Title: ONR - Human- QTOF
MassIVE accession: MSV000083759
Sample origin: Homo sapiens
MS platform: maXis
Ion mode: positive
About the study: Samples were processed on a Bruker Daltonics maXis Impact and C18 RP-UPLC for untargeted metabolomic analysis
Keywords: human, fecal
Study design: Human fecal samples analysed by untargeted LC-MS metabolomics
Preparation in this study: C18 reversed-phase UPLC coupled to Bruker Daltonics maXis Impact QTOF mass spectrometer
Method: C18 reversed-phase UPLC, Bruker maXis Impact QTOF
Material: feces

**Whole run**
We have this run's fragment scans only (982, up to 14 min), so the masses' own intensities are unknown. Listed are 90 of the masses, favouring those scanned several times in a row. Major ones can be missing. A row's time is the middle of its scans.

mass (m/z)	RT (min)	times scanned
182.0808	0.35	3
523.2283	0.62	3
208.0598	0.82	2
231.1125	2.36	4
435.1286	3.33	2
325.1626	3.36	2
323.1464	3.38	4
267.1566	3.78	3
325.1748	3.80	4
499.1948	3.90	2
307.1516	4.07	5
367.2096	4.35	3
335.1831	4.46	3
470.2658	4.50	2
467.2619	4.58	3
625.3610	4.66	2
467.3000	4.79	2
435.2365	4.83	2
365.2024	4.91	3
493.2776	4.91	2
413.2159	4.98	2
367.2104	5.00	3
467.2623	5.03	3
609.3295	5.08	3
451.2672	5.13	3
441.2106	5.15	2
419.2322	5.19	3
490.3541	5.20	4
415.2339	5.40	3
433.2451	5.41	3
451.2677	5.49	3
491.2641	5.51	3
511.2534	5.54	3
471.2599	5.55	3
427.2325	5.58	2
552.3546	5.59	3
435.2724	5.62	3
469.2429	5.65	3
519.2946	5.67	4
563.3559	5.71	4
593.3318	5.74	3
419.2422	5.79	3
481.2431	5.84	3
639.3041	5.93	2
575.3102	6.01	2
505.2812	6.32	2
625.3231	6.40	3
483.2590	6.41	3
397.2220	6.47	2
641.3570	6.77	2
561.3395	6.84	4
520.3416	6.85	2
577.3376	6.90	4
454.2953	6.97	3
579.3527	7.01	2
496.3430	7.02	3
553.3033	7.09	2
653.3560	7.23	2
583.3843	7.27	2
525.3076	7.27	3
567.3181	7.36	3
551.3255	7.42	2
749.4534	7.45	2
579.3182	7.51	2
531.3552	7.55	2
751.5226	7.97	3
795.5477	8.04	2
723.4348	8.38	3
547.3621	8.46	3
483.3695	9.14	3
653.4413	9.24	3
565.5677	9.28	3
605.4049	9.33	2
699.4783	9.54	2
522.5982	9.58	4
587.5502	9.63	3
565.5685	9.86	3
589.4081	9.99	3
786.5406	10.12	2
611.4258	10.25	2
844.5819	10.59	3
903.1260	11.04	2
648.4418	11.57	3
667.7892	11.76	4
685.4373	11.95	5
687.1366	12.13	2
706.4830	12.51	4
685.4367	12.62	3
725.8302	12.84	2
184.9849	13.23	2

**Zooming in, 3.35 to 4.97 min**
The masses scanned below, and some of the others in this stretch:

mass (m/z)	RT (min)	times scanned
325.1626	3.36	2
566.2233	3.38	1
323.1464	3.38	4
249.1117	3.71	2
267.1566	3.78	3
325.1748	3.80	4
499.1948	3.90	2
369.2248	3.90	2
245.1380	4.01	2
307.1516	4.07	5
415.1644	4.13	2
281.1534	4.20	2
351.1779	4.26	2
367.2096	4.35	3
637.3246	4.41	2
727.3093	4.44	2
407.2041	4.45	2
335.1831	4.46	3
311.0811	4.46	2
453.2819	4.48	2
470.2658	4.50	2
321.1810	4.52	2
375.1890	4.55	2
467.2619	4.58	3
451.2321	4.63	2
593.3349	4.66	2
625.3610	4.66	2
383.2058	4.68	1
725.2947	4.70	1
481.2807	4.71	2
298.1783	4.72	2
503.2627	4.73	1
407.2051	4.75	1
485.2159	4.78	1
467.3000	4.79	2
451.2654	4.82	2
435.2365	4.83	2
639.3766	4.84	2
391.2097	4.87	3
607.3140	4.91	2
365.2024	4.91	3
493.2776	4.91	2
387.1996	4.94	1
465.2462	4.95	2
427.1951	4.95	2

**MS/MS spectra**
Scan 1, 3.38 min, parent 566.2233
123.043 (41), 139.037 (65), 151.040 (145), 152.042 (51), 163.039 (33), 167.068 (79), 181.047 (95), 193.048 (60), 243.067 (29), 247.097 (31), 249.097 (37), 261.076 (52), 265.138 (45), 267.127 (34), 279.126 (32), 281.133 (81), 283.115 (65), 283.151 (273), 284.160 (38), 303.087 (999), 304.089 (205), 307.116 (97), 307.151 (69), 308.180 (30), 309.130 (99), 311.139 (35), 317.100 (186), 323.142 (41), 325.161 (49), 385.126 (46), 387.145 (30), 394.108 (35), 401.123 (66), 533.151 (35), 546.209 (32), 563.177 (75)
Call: Best ion formula, uncertain: C27H36NO12+.
Peak formulas, by exact mass: 401.123 C21H21O8+; 385.126 C21H21O7+; 325.161 C24H21O+; 323.142 C24H19O+; 317.100 C17H17O6+; 309.130 C23H17O+; 303.087 C16H15O6+; 283.151 C22H19+; 283.115 C21H15O+; 281.133 C22H17+; 261.076 C14H13O5+; 193.048 C10H9O4+; 151.040 C8H7O3+; 123.043 C7H7O2+

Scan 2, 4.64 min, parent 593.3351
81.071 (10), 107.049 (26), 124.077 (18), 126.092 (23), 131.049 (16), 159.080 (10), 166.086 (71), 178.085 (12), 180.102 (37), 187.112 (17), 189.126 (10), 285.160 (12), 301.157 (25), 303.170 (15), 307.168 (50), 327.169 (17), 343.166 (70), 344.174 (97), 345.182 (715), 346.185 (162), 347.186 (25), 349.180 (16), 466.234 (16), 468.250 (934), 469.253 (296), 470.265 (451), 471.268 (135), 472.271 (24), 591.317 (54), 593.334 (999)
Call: [M+H]+ of C33H44N4O6; best candidate, uncertain: Urobilinogen, CCC1=C(C)C(Cc2[nH]c(Cc3[nH]c(CC4NC(=O)C(C)=C4CC)c(C)c3CCC(=O)O)c(CCC(=O)O)c2C)NC1=O. Class: Tetrapyrroles and derivatives.
Peak formulas, by exact mass: 593.334 C33H45N4O6+ (precursor); 166.086 C9H12NO2+
Ranked candidates for C33H44N4O6 [M+H]+: Urobilinogen, CCC1=C(C)C(Cc2[nH]c(Cc3[nH]c(CC4NC(=O)C(C)=C4CC)c(C)c3CCC(=O)O)c(CCC(=O)O)c2C)NC1=O 59%; CCC=C(C)C(Cc1[nH]c(C=C2N=C(CC3NC(=O)C(C)=C3CC)C(C)=C2CCC(=O)O)c(CCC(=O)O)c1C)NC=O 4%; CCC1=C(C)C(Cc2[nH]c(Cc3[nH]c(CC4NC(=O)C(CC)=C4C)c(C)c3CCC(=O)O)c(CCC(=O)O)c2C)NC1=O 4%; none of these 33%

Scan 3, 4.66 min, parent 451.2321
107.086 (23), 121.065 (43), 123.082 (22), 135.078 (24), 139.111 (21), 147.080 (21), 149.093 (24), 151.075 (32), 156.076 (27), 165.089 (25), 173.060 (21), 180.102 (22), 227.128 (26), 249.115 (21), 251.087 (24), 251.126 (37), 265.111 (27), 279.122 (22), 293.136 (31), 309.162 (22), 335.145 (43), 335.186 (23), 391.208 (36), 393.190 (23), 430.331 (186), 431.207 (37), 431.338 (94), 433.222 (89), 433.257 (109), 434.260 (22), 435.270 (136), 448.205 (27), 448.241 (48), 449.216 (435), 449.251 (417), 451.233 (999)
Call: Best ion formula, uncertain: C24H35O8+. Another ion of the same compound would help confirm this.

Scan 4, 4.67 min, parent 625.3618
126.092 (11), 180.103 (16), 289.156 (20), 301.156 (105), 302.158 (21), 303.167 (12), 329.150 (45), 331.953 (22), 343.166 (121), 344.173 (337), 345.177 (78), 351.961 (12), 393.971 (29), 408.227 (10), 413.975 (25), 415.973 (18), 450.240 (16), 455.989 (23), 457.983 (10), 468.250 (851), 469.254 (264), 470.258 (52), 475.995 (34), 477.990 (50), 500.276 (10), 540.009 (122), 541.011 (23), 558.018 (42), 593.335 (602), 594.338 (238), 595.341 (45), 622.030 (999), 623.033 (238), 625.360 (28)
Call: Likely formula C34H48N4O7 ([M+H]+, ion C34H49N4O7+). Class: Tetrapyrroles and derivatives.
Peak formulas, by exact mass: 625.360 C34H49N4O7+ (precursor); 593.335 C33H45N4O6+ loss of CH4O; 301.156 C17H21N2O3+

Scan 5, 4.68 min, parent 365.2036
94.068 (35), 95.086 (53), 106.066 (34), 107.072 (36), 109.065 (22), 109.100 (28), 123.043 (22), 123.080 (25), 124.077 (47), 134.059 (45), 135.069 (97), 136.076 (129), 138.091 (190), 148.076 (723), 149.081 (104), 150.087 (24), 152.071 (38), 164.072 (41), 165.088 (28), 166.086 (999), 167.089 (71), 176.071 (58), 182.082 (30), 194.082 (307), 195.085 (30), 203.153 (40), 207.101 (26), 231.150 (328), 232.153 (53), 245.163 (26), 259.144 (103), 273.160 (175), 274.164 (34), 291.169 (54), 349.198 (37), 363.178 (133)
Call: Best ion formula, uncertain: C19H29N2O5+.
Peak formulas, by exact mass: 291.169 C16H23N2O3+ loss of C3H6O2; 273.160 C16H21N2O2+ loss of C3H8O3; 259.144 C15H19N2O2+; 231.150 C14H19N2O+; 203.153 C13H19N2+; 194.082 C10H12NO3+; 176.071 C10H10NO2+; 166.086 C9H12NO2+; 164.072 C9H10NO2+; 148.076 C9H10NO+; 138.091 C8H12NO+; 136.076 C8H10NO+; 134.059 C8H8NO+; 124.077 C7H10NO+; 95.086 C7H11+

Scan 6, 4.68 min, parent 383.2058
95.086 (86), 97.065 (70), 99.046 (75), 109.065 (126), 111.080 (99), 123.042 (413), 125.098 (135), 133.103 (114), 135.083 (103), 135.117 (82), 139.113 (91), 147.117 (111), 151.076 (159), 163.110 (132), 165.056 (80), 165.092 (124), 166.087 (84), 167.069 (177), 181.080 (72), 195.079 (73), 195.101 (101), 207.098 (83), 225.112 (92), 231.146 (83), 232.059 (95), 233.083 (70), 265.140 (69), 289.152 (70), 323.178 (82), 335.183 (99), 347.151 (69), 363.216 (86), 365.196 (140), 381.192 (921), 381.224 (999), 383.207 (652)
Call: Best ion formula, uncertain: C18H32NaO7+. This scan alone may not settle the call.

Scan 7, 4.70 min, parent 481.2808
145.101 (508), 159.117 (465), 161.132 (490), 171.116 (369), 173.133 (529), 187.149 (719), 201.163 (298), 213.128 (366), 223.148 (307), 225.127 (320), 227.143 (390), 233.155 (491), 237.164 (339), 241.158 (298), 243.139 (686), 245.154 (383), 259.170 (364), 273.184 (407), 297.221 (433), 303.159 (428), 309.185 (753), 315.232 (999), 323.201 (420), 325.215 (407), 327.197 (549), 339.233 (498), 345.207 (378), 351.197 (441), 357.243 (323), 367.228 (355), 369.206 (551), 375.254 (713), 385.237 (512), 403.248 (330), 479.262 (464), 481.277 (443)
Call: Best ion formula, uncertain: C26H41O8+. This scan alone may not settle the call.
Peak formulas, by exact mass: 481.277 C26H41O8+ (precursor); 403.248 C24H35O5+ loss of C2H6O3; 385.237 C24H33O4+; 375.254 C23H35O4+; 369.206 C23H29O4+; 367.228 C24H31O3+; 357.243 C23H33O3+; 351.197 C23H27O3+; 345.207 C21H29O4+; 339.233 C23H31O2+; 315.232 C21H31O2+; 303.159 C18H23O4+; 297.221 C21H29O+; 273.184 C18H25O2+; 259.170 C17H23O2+; 245.154 C16H21O2+; 243.139 C16H19O2+; 241.158 C17H21O+; 237.164 C18H21+; 233.155 C15H21O2+; 227.143 C16H19O+; 225.127 C16H17O+; 223.148 C17H19+; 213.128 C15H17O+; 201.163 C15H21+; 187.149 C14H19+; 173.133 C13H17+; 171.116 C13H15+; 161.132 C12H17+; 159.117 C12H15+; 145.101 C11H13+

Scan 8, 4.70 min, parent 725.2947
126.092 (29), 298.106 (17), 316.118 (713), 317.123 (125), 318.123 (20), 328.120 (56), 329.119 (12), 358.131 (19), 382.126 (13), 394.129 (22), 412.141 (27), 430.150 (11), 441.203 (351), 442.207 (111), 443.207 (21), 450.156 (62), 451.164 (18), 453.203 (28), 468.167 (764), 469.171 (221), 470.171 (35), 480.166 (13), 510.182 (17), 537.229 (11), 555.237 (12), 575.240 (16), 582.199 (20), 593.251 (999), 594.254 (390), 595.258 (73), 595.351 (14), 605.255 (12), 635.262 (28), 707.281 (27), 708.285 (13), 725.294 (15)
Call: Best ion formula, uncertain: C37H45N2O13+.
Peak formulas, by exact mass: 725.294 C37H45N2O13+ (precursor); 593.251 C32H37N2O9+; 450.156 C25H24NO7+; 328.120 C18H18NO5+; 316.118 C17H18NO5+

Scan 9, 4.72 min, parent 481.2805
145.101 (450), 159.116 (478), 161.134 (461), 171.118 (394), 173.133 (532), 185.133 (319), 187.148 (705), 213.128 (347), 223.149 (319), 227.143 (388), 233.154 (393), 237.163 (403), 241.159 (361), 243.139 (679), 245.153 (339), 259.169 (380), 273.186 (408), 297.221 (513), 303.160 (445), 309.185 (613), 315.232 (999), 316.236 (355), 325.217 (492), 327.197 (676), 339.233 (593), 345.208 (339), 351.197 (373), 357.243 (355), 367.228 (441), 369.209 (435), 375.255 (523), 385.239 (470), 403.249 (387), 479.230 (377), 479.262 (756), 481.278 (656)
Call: Best ion formula, uncertain: C26H41O8+. This scan alone may not settle the call.
Peak formulas, by exact mass: 481.278 C26H41O8+ (precursor); 403.249 C24H35O5+ loss of C2H6O3; 385.239 C24H33O4+; 375.255 C23H35O4+; 369.209 C23H29O4+; 367.228 C24H31O3+; 357.243 C23H33O3+; 351.197 C23H27O3+; 345.208 C21H29O4+; 339.233 C23H31O2+; 315.232 C21H31O2+; 303.160 C18H23O4+; 297.221 C21H29O+; 273.186 C18H25O2+; 259.169 C17H23O2+; 245.153 C16H21O2+; 243.139 C16H19O2+; 241.159 C17H21O+; 237.163 C18H21+; 233.154 C15H21O2+; 227.143 C16H19O+; 223.149 C17H19+; 213.128 C15H17O+; 187.148 C14H19+; 185.133 C14H17+; 173.133 C13H17+; 171.118 C13H15+; 161.134 C12H17+; 159.116 C12H15+; 145.101 C11H13+

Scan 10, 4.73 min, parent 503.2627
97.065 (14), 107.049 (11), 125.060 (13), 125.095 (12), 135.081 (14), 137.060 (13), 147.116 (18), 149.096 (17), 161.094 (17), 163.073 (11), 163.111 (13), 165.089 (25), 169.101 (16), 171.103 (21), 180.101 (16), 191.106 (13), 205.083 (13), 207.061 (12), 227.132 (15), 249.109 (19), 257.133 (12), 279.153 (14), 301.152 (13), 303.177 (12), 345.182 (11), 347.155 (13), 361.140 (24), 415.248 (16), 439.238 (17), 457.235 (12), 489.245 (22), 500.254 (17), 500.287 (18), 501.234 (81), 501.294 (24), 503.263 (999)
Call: Best ion formula, uncertain: C26H40NaO8+. This scan alone may not settle the call.
Peak formulas, by exact mass: 503.263 C26H40NaO8+ (precursor); 489.245 C25H38NaO8+ loss of CH2; 439.238 C23H35O8+ loss of C3H5Na; 345.182 C24H25O2+; 303.177 C13H28NaO6+; 249.109 C12H18NaO4+; 207.061 C9H12NaO4+; 205.083 C10H14NaO3+; 171.103 C9H15O3+; 165.089 C8H14NaO2+; 163.073 C8H12NaO2+; 161.094 C9H14NaO+; 137.060 C8H9O2+; 135.081 C9H11O+; 125.060 C7H9O2+; 107.049 C7H7O+; 97.065 C6H9O+

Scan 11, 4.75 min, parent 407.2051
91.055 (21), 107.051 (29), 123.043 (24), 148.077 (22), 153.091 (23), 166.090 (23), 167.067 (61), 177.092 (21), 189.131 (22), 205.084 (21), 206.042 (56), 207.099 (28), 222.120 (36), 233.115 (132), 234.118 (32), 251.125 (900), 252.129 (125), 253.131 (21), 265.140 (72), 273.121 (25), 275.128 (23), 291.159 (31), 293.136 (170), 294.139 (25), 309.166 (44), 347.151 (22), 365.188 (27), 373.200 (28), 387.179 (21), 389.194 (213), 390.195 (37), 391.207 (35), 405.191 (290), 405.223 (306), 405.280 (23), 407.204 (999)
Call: Best ion formula, uncertain: C20H32NaO7+.
Peak formulas, by exact mass: 407.204 C20H32NaO7+ (precursor); 389.194 C20H30NaO6+ loss of H2O; 309.166 C15H26NaO5+ loss of C5H6O2; 265.140 C13H22NaO4+; 251.125 C12H20NaO4+; 233.115 C12H18NaO3+; 167.067 C7H12NaO3+

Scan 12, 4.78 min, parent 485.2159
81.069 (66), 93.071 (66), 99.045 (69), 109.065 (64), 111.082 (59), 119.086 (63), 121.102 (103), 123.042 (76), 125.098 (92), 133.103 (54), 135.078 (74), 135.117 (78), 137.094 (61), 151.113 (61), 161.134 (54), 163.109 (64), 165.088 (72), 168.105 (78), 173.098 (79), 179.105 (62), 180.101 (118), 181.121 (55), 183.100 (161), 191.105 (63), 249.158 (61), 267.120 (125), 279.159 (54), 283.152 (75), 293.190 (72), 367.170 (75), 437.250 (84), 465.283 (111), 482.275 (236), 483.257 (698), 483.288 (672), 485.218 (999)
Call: Best ion formula, uncertain: C25H34NaO8+. This scan alone may not settle the call.

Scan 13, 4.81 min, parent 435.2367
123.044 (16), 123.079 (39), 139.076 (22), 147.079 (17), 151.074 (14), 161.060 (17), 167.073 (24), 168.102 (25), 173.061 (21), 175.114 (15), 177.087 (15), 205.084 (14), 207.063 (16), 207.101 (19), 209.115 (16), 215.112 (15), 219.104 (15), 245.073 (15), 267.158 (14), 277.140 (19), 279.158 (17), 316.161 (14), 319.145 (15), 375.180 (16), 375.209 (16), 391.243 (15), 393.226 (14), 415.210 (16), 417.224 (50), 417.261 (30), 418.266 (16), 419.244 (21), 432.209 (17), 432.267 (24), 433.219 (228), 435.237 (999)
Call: Best ion formula, uncertain: C22H36NaO7+. This scan alone may not settle the call.

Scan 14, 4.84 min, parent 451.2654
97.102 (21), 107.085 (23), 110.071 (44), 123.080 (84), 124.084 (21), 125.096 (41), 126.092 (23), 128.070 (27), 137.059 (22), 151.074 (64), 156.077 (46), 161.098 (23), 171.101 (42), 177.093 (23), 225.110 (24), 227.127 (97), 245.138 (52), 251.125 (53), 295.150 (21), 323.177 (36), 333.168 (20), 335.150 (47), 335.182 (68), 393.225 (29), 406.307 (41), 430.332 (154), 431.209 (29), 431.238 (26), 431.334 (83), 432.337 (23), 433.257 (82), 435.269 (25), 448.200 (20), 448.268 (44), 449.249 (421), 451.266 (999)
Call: Best ion formula, uncertain: C23H40NaO7+. The call may need more than this one scan.

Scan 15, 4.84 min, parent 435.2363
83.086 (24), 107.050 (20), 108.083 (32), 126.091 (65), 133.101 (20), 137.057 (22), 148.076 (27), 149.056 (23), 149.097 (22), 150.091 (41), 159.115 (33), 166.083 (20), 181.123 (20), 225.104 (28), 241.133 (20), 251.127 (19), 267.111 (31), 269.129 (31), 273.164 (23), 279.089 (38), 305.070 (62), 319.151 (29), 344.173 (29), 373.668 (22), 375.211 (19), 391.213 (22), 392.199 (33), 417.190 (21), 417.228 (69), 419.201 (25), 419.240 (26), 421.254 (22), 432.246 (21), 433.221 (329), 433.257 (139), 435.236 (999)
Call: Best ion formula, uncertain: C22H36NaO7+. This scan alone may not settle the call.

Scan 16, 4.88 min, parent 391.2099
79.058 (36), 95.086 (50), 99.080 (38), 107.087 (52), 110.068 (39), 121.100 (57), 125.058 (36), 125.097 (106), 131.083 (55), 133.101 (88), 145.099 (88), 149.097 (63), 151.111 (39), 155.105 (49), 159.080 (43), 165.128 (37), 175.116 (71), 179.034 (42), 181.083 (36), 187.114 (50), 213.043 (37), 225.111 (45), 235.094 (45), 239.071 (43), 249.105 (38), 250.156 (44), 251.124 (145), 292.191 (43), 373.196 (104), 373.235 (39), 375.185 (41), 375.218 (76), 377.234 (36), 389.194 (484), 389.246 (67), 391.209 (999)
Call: Best ion formula, uncertain: C20H32NaO6+. This scan alone may not settle the call.
Peak formulas, by exact mass: 391.209 C20H32NaO6+ (precursor); 373.196 C20H30NaO5+ loss of H2O; 251.124 C12H20NaO4+; 235.094 C11H16NaO4+; 187.114 C13H15O+; 181.083 C8H14NaO3+; 165.128 C11H17O+; 155.105 C7H16NaO2+; 149.097 C10H13O+; 133.101 C10H13+; 125.097 C8H13O+; 125.058 C5H10NaO2+; 107.087 C8H11+; 99.080 C6H11O+; 95.086 C7H11+

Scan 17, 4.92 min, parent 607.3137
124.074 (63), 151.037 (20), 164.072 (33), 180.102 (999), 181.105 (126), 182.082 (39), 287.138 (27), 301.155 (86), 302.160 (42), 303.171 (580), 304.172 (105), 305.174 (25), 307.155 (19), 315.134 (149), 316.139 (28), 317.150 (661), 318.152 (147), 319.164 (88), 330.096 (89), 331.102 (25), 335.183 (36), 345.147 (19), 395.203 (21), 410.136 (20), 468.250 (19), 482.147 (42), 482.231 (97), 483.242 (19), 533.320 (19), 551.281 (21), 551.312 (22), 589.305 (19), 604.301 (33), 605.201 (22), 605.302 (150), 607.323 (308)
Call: Likely formula C33H42N4O7 ([M+H]+, ion C33H43N4O7+). Class: Tetrapyrroles and derivatives.
Peak formulas, by exact mass: 330.096 C17H16NO6+; 303.171 C17H23N2O3+; 301.155 C17H21N2O3+; 180.102 C10H14NO2+

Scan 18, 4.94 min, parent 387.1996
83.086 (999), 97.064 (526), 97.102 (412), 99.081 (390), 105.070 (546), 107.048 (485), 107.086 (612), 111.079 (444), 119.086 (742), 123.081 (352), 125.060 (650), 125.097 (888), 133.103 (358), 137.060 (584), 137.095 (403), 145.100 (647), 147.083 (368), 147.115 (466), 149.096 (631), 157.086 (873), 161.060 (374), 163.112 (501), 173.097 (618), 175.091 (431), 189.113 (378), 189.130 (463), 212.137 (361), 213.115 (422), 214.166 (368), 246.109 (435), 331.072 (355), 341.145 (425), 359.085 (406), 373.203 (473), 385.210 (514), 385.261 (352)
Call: Likely formula C19H30O8 ([M+H]+, ion C19H31O8+). This scan alone may not settle the call.
Peak formulas, by exact mass: 213.115 C11H17O4+; 189.130 C13H17O+; 189.113 C9H17O4+; 173.097 C12H13O+; 163.112 C11H15O+; 161.060 C10H9O2+; 157.086 C8H13O3+; 149.096 C10H13O+; 145.100 C11H13+; 137.095 C9H13O+; 137.060 C8H9O2+; 133.103 C10H13+; 125.097 C8H13O+; 125.060 C7H9O2+; 123.081 C8H11O+; 119.086 C9H11+; 111.079 C7H11O+; 107.086 C8H11+; 107.048 C7H7O+; 105.070 C8H9+; 99.081 C6H11O+; 97.102 C7H13+; 97.064 C6H9O+; 83.086 C6H11+

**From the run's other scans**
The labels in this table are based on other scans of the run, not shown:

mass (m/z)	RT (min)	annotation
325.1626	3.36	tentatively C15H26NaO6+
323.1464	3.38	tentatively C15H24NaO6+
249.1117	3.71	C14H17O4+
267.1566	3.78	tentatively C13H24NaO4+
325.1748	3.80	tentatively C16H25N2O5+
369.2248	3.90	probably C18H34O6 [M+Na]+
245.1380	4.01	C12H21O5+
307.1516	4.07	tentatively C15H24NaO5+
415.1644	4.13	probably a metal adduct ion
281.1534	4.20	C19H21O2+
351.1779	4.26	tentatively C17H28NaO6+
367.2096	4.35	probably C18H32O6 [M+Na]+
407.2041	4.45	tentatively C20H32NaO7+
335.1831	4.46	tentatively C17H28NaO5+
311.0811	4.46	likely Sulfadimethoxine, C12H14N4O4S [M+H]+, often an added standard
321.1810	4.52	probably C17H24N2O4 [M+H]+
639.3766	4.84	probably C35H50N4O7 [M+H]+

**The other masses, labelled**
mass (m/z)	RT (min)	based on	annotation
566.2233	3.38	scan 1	tentatively C27H36NO12+
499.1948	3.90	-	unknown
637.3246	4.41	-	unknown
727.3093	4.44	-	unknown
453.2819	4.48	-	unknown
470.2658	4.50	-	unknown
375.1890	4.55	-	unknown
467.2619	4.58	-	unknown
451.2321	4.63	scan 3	tentatively C24H35O8+
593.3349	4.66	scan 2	tentatively Urobilinogen, C33H44N4O6 [M+H]+
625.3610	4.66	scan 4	probably C34H48N4O7 [M+H]+
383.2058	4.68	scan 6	tentatively C18H32NaO7+
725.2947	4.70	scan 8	tentatively C37H45N2O13+
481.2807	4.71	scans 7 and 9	tentatively C26H41O8+
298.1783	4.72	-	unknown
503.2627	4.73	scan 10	tentatively C26H40NaO8+
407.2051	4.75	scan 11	tentatively C20H32NaO7+
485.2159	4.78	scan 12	tentatively C25H34NaO8+
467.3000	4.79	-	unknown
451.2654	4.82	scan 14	tentatively C23H40NaO7+
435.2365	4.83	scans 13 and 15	tentatively C22H36NaO7+
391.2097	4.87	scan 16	tentatively C20H32NaO6+
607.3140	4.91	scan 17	probably C33H42N4O7 [M+H]+
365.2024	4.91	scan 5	tentatively C19H29N2O5+
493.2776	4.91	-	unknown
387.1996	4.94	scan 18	probably C19H30O8 [M+H]+
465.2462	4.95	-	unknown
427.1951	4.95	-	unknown